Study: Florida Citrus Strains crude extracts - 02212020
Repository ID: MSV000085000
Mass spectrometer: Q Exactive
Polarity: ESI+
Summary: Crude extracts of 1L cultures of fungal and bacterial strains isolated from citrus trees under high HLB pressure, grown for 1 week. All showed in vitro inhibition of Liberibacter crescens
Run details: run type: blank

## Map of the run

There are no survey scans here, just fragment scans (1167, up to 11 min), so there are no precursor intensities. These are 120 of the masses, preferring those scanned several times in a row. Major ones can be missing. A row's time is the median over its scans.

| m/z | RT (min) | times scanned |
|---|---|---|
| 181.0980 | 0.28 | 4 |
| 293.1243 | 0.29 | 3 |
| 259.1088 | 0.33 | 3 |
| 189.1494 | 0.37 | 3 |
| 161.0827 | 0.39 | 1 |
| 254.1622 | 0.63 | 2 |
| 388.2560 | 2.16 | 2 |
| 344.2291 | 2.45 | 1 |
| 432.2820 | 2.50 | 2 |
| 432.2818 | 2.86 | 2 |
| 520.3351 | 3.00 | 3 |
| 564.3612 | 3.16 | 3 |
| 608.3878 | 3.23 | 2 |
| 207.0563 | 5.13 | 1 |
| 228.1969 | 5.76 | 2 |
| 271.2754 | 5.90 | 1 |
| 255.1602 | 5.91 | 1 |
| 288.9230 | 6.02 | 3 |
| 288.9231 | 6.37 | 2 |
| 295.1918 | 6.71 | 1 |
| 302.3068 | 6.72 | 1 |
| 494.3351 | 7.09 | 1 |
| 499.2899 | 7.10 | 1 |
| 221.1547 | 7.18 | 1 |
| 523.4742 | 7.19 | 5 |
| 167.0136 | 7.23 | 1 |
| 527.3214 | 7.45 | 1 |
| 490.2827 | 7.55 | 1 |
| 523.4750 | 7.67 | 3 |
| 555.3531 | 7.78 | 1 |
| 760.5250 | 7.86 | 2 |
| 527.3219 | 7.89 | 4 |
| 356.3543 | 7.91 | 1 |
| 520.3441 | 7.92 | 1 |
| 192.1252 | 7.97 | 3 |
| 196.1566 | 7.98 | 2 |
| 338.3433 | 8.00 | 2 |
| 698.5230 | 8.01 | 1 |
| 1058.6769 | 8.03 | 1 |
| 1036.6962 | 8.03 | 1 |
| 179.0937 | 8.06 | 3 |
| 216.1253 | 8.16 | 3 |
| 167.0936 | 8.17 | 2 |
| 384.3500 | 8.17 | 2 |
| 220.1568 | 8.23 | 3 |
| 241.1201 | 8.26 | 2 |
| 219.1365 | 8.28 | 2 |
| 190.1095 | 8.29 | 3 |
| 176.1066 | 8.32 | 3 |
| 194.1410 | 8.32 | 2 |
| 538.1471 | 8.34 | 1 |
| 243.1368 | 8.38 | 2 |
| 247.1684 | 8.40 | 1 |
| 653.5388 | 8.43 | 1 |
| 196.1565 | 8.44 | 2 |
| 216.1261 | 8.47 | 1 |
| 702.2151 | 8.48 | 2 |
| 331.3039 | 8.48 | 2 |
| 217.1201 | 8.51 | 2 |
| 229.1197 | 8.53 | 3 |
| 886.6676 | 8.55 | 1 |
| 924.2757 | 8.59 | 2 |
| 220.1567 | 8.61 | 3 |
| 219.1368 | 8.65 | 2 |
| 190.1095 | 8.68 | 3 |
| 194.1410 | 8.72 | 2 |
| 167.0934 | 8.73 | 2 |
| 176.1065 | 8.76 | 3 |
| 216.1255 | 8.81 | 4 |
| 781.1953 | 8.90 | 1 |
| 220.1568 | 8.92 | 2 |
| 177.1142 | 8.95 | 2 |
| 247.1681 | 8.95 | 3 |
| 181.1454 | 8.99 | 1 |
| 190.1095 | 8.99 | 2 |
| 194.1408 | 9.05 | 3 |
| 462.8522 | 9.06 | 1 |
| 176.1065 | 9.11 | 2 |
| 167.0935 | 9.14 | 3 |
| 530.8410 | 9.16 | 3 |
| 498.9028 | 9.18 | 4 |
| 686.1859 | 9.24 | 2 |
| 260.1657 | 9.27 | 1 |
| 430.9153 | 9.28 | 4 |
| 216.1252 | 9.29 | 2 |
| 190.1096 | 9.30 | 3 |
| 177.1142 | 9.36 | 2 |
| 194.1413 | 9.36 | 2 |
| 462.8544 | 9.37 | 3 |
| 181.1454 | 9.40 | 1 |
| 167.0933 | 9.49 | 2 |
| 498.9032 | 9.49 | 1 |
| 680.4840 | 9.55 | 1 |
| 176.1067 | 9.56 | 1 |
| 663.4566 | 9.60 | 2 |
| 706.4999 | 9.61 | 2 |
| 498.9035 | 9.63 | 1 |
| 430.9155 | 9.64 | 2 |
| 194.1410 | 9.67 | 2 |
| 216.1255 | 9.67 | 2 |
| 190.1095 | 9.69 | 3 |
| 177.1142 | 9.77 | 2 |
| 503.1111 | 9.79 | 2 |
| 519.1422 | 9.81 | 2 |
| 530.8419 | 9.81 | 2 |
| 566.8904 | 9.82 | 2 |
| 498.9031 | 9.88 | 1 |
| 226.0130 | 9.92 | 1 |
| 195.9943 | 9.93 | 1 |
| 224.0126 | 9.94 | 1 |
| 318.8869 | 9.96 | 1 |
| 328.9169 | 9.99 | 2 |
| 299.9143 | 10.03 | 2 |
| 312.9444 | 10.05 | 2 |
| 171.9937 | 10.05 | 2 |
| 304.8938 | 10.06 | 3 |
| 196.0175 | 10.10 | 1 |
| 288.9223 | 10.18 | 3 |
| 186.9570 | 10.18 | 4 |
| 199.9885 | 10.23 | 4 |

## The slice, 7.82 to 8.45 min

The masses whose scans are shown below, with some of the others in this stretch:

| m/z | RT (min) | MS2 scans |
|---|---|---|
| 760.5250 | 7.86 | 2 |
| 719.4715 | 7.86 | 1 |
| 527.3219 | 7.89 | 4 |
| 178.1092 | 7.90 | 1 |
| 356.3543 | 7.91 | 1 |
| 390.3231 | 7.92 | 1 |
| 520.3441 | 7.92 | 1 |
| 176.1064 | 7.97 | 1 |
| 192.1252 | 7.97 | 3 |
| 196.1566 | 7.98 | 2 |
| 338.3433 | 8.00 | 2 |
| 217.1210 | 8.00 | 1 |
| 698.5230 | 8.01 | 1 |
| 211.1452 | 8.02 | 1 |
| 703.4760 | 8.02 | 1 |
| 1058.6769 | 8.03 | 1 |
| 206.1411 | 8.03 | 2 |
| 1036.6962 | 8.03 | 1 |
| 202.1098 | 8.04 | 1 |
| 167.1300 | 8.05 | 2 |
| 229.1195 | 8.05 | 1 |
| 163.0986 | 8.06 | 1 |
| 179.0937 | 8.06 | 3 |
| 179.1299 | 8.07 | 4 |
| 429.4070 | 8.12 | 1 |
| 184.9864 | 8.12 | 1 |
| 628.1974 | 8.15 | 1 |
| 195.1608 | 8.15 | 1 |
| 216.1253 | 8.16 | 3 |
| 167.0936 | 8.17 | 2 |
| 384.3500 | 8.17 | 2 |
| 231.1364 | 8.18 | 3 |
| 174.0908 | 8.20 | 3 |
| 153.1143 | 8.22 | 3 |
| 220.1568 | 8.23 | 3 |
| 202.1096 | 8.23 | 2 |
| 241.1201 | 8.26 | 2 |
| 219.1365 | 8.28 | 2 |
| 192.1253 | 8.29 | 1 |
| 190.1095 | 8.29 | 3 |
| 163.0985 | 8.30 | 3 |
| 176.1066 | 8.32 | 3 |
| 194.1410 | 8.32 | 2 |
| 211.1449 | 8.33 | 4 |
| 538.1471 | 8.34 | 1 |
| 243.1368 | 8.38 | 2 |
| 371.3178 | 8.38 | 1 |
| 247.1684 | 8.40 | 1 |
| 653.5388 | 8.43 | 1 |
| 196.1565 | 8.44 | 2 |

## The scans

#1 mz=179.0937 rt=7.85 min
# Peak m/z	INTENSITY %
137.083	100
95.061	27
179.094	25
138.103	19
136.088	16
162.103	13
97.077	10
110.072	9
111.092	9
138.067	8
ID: The ion is C8H11N4O+.

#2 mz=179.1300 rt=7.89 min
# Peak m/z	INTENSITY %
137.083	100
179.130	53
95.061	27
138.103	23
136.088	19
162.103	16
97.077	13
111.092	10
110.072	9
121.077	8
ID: The ion is C9H15N4+.

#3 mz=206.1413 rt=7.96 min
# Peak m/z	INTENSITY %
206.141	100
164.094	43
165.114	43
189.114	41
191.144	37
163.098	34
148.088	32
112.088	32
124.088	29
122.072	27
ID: The ion is C10H16N5+.

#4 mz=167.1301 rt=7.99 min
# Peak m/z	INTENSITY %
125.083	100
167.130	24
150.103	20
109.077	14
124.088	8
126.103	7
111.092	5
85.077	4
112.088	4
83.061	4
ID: Assigned ions: 150.103 C8H12N3+, 125.083 C5H9N4+, 109.077 C6H9N2+. Likely formula C8H14N4 ([M+H]+, ion C8H15N4+).

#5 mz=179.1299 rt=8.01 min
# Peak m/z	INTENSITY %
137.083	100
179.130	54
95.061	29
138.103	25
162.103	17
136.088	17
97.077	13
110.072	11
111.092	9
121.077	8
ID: The ion is C9H15N4+.

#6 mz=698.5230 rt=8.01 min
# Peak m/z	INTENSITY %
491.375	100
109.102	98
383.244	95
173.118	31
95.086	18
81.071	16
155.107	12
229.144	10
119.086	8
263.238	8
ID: Tentative composition C39H72NO9+.

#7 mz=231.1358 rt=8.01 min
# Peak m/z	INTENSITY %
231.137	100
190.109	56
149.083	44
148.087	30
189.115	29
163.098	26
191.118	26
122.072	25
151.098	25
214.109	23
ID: The ion is C11H15N6+. Another ion of the same compound would help confirm this.

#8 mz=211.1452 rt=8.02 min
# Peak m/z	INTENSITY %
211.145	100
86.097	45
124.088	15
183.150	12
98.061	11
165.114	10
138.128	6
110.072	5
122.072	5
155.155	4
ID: The ion is C11H19N2O2+. Class: Carboxylic acids and derivatives.
Possible structures for C11H18N2O2 [M+H]+ (probability):
- Cyclo(proline-leucine), CC(C)CC1NC(=O)C2CCCN2C1=O: 0.07
- CCCCC1NC(=O)C2CCCN2C1=O: 0.05
- other: 0.88

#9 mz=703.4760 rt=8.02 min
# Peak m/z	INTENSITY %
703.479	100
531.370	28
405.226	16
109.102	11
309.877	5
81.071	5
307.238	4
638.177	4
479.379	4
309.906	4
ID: Tentative composition C39H68NaO9+.

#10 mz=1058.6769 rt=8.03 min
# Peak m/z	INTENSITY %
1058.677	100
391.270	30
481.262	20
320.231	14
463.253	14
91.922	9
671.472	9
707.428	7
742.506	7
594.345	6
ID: Likely formula C53H93N7O13 ([M+Na]+, ion C53H93N7NaO13+). Class: Peptidomimetics.
Possible structures for C53H93N7O13 [M+Na]+ (probability):
- Surfactin C, CC(C)CCCCCCCCCC1CC(O)=NC(CCC(=O)O)C(O)=NC(CC(C)C)C(O)=NC(CC(C)C)C(O)=NC(C(C)C)C(O)=NC(CC(=O)O)C(O)=NC(CC(C)C)C(O)=NC(CC(C)C)C(=O)O1: 0.18
- CC(C)CCCCCCCCCCC1OC(=O)C(CC(C)C)NC(=O)C(CC(C)C)NC(=O)C(CC(=O)O)NC(=O)C(C(C)C)NC(=O)C(CC(C)C)NC(=O)C(CC(C)C)NC(=O)C(CCC(=O)O)NC1=O: 0.10
- CCCCCCCCCCCCC1CC(=O)NC(CCC(=O)O)C(=O)NC(CC(C)C)C(=O)NC(CC(C)C)C(=O)NC(C(C)C)C(=O)NC(CC(=O)O)C(=O)NC(CC(C)C)C(=O)NC(CC(C)C)C(=O)O1: 0.07
- CCC(C)CCCCCCCCC1CC(O)=NC(CCC(=O)O)C(O)=NC(CC(C)C)C(O)=NC(CC(C)C)C(O)=NC(C(C)C)C(O)=NC(CC(=O)O)C(O)=NC(CC(C)C)C(O)=NC(CC(C)C)C(=O)O1: 0.06
- CCC(C)CCCCCCCCC1CC(=O)NC(CCC(=O)O)C(=O)NC(CC(C)C)C(=O)NC(CC(C)C)C(=O)NC(C(C)C)C(=O)NC(CC(=O)O)C(=O)NC(CC(C)C)C(=O)NC(C(C)CC)C(=O)O1: 0.05
- other: 0.54

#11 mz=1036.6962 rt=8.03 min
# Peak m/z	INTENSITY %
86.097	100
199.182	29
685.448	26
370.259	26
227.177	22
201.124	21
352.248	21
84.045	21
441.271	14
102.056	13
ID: Elutes with scan 10, and together they fit one molecule, C53H93N7O13, as [M+Na]+ there and [M+H]+ here. So this ion is probably C53H94N7O13+.

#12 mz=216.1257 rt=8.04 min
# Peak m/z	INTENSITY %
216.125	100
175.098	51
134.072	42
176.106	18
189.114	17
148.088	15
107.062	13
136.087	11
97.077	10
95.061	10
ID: The ion is C11H14N5+.

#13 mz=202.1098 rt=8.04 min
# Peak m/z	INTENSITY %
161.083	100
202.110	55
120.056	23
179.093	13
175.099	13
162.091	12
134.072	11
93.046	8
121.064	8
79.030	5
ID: The ion is C10H12N5+.

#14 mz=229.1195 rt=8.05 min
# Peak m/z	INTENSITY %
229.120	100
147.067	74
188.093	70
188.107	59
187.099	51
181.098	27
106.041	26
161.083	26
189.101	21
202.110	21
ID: Precursor loses HCN to 202.110. Fragments: 188.093 C9H10N5+, 187.099 C10H11N4+, 147.067 C7H7N4+. Tentative composition C11H13N6+.

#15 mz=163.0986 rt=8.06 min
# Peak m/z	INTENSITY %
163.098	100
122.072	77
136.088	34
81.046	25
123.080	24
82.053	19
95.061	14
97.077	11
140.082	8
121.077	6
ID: The ion is C8H11N4+.

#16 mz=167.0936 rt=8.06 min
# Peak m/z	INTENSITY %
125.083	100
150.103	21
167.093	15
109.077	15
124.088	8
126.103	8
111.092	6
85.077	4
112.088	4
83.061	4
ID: Precursor loses C2H2O to 125.083. Likely formula C7H10N4O ([M+H]+, ion C7H11N4O+). Class: Organonitrogen compounds.
Possible structures for C7H10N4O [M+H]+ (probability):
- CC(=O)Nc1nc(C)nc(C)n1 (in silico): 0.09
- CC(=O)Nc1nnc(C)c(C)n1 (in silico): 0.05
- N-(4-amino-2-methylpyrimidin-5-yl)acetamide, CC(=O)Nc1cnc(C)nc1N: 0.04
- other: 0.82

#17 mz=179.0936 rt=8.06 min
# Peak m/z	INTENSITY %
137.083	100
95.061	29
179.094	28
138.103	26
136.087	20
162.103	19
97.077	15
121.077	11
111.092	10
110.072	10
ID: Precursor loses C2H2O to 137.083, HNCO to 136.087. Assigned product ions: 137.083 C6H9N4+, 95.061 C5H7N2+. Likely formula C8H10N4O ([M+H]+, ion C8H11N4O+).

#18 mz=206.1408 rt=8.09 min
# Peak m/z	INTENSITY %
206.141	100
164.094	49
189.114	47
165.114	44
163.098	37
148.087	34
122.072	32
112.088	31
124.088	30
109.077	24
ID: Fragment formulas: 189.114 C10H13N4+, 165.114 C8H13N4+, 164.094 C7H10N5+, 163.098 C8H11N4+, 148.087 C8H10N3+, 122.072 C6H8N3+. The ion is C10H16N5+.

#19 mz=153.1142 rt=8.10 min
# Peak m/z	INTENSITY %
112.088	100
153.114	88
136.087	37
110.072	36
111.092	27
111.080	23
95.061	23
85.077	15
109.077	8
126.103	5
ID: The ion is C7H13N4+.

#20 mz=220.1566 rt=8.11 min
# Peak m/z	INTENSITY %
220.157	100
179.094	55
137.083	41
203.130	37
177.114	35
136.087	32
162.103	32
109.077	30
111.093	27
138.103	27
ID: Precursor loses NH3 to 203.130. Peaks explained: 203.130 C11H15N4+, 137.083 C6H9N4+, 136.087 C7H10N3+. Tentative composition C11H18N5+.

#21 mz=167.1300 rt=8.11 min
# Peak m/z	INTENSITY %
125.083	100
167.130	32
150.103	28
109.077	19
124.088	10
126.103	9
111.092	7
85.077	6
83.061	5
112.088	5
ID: Fragment formulas: 150.103 C8H12N3+, 126.103 C6H12N3+, 125.083 C5H9N4+, 124.088 C6H10N3+, 111.092 C6H11N2+, 109.077 C6H9N2+. Likely formula C8H14N4 ([M+H]+, ion C8H15N4+).

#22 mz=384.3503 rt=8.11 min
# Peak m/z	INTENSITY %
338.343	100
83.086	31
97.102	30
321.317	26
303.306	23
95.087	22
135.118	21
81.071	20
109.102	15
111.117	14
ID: Fragments: 338.343 C22H44NO+, 321.317 C22H41O+, 97.102 C7H13+, 83.086 C6H11+. Likely formula C23H45NO3 ([M+H]+, ion C23H46NO3+).
Possible structures for C23H45NO3 [M+H]+ (probability):
- 23-amino-23-oxotricosanoic acid, NC(=O)CCCCCCCCCCCCCCCCCCCCCC(=O)O: 0.14
- other: 0.86

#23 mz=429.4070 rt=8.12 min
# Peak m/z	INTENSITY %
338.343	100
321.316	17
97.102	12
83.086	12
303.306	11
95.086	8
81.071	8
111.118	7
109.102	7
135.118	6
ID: Precursor loses C3H9NO2 to 338.343. Tentative composition C25H53N2O3+.

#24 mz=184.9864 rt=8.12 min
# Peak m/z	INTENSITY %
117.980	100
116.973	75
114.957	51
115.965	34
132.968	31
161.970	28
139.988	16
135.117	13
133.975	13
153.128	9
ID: Likely inorganic or metal-containing ion.

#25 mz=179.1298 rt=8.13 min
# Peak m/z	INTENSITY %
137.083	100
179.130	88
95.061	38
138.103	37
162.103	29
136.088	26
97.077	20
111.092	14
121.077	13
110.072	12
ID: The ion is C9H15N4+.

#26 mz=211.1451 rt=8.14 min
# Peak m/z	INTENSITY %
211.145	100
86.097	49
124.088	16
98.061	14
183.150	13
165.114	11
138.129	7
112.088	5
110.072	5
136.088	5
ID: Assigned ions: 183.150 C10H19N2O+, 138.129 C9H16N+, 98.061 C5H8NO+, 86.097 C5H12N+. The ion is C11H19N2O2+. Class: Carboxylic acids and derivatives.
Possible structures for C11H18N2O2 [M+H]+ (probability):
- Cyclo(proline-leucine), CC(C)CC1NC(=O)C2CCCN2C1=O: 0.07
- CCCCC1NC(=O)C2CCCN2C1=O: 0.04
- other: 0.89

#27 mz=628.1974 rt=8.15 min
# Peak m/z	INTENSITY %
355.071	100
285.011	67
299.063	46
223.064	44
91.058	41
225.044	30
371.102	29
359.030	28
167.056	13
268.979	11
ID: Likely siloxane background ion.

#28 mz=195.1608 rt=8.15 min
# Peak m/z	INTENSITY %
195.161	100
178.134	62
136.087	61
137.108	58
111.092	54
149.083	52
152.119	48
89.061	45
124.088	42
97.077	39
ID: Precursor loses NH3 to 178.134, C3H9N to 136.087. Tentative composition C10H19N4+.

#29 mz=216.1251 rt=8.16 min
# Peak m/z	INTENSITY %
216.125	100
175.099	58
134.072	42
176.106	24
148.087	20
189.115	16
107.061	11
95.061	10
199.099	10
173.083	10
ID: The ion is C11H14N5+.

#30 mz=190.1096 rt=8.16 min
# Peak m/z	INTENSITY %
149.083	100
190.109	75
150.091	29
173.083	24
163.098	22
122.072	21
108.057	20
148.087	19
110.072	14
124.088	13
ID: The ion is C9H12N5+.

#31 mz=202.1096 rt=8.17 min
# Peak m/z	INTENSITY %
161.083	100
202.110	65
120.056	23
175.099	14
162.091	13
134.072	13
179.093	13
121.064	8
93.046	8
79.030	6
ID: The ion is C10H12N5+.

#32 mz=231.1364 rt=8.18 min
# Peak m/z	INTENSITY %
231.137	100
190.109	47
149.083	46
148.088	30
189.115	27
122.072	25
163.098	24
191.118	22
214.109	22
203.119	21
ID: The ion is C11H15N6+. Another ion of the same compound would help confirm this.

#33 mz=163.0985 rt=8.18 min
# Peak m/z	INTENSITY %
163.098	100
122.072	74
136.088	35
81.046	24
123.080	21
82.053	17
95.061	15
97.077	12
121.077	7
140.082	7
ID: Assigned product ions: 136.088 C7H10N3+, 122.072 C6H8N3+, 121.077 C7H9N2+, 97.077 C5H9N2+, 95.061 C5H7N2+, 81.046 C4H5N2+. The ion is C8H11N4+.

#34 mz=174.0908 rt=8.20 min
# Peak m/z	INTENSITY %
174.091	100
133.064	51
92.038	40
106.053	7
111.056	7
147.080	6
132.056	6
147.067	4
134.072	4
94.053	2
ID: Precursor loses HCN to 147.080. Fragments with one fitting formula: 147.067 C7H7N4+, 134.072 C7H8N3+, 132.056 C7H6N3+. No confident formula. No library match.

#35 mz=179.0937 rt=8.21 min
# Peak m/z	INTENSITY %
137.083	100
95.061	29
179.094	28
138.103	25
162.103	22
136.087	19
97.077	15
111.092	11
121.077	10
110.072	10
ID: Peaks explained: 137.083 C6H9N4+, 95.061 C5H7N2+. The ion is C8H11N4O+.

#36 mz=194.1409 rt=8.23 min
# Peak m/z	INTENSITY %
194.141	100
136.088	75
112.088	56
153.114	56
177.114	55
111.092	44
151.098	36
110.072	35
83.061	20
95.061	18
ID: Fragments: 153.114 C7H13N4+, 136.088 C7H10N3+, 112.088 C5H10N3+, 111.092 C6H11N2+. The ion is C9H16N5+.

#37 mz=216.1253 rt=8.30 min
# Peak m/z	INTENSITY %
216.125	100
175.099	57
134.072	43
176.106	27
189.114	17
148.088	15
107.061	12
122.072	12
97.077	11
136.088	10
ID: Fragment formulas: 189.114 C10H13N4+, 175.099 C9H11N4+, 148.088 C8H10N3+, 134.072 C7H8N3+. The ion is C11H14N5+.

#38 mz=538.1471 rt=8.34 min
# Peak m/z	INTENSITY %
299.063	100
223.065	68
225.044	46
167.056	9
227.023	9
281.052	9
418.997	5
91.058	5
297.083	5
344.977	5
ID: Likely siloxane background ion.

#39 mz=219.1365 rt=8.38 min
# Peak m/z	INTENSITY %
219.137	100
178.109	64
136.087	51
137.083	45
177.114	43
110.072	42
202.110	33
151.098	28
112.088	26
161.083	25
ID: Precursor loses NH3 to 202.110. Fragments: 178.109 C8H12N5+, 137.083 C6H9N4+, 136.087 C7H10N3+. Tentative composition C10H15N6+.

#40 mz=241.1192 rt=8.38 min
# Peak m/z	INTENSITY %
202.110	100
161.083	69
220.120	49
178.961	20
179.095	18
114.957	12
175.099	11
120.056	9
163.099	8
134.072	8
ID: Tentative composition C10H14N6Na+. Another ion of the same compound would help confirm this.

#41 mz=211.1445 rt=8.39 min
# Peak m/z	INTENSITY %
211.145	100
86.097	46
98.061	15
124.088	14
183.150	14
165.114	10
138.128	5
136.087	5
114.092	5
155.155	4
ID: Precursor loses CO to 183.150. Tentative composition C11H19N2O2+. Class: Carboxylic acids and derivatives.

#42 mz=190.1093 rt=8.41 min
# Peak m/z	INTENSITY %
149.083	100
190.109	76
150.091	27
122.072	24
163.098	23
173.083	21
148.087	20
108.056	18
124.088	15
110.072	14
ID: Fragment formulas: 149.083 C7H9N4+, 122.072 C6H8N3+. The ion is C9H12N5+.

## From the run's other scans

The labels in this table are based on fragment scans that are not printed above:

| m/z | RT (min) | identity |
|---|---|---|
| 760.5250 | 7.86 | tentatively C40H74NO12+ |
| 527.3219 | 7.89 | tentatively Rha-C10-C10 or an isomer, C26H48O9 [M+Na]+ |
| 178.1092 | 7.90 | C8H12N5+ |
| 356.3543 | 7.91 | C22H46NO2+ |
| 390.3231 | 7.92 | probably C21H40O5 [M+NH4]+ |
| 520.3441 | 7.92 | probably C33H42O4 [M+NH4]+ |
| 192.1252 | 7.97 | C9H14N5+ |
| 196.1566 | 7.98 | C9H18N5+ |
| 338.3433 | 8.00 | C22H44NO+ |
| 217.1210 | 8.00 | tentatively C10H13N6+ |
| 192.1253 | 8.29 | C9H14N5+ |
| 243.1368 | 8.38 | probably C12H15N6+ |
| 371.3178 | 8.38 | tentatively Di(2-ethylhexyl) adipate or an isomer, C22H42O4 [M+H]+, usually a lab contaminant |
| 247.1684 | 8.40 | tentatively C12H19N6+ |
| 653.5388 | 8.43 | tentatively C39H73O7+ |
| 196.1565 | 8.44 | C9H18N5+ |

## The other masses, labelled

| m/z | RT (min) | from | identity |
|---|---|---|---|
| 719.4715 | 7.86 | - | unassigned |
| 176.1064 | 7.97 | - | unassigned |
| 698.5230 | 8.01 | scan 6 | tentatively C39H72NO9+ |
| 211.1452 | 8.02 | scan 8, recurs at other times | C11H19N2O2+ (perhaps background, or a peak's tail) |
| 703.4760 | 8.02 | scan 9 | tentatively C39H68NaO9+ |
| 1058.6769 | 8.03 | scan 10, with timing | probably [M+Na]+ of the molecule that gives 1036.6962 (C53H93N7O13) |
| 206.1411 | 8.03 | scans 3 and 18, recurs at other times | C10H16N5+ (perhaps background, or a peak's tail) |
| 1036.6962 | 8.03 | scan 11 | probably C53H93N7O13 [M+H]+ |
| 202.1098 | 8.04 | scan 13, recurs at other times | C10H12N5+ (perhaps background, or a peak's tail) |
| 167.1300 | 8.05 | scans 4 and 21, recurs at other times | probably C8H14N4 [M+H]+ (perhaps background, or a peak's tail) |
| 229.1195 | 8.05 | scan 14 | tentatively C11H13N6+ |
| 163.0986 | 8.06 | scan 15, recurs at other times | C8H11N4+ (perhaps background, or a peak's tail) |
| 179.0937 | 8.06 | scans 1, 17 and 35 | probably C8H10N4O [M+H]+ |
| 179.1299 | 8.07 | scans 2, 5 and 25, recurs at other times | C9H15N4+ (perhaps background, or a peak's tail) |
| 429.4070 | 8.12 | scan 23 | tentatively C25H53N2O3+ |
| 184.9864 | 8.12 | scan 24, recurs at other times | probably an inorganic or metal-containing ion (perhaps background, or a peak's tail) |
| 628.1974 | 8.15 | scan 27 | probably a siloxane background ion |
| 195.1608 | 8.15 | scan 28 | tentatively C10H19N4+ |
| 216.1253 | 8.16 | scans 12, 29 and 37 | C11H14N5+ |
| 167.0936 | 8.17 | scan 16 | probably C7H10N4O [M+H]+ |
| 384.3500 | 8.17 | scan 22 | probably C23H45NO3 [M+H]+ |
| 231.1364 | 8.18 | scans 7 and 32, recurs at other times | probably C11H15N6+ (perhaps background, or a peak's tail) |
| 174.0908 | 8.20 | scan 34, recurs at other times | unassigned (perhaps background, or a peak's tail) |
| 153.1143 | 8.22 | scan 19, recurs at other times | C7H13N4+ (perhaps background, or a peak's tail) |
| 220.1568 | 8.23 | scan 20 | tentatively C11H18N5+ |
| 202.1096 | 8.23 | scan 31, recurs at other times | C10H12N5+ (perhaps background, or a peak's tail) |
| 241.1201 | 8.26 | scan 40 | tentatively C10H14N6Na+ |
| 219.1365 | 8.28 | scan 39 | tentatively C10H15N6+ |
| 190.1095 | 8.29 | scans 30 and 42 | C9H12N5+ |
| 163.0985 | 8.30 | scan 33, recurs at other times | C8H11N4+ (perhaps background, or a peak's tail) |
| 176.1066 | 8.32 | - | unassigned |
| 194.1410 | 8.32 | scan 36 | C9H16N5+ |
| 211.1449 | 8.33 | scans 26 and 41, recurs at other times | C11H19N2O2+ (perhaps background, or a peak's tail) |
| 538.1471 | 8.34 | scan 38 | probably a siloxane background ion |

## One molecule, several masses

- At 8.03 min, 2 masses probably come from one molecule, C53H93N7O13: 1036.6962 [M+H]+ and 1058.6769 [M+Na]+.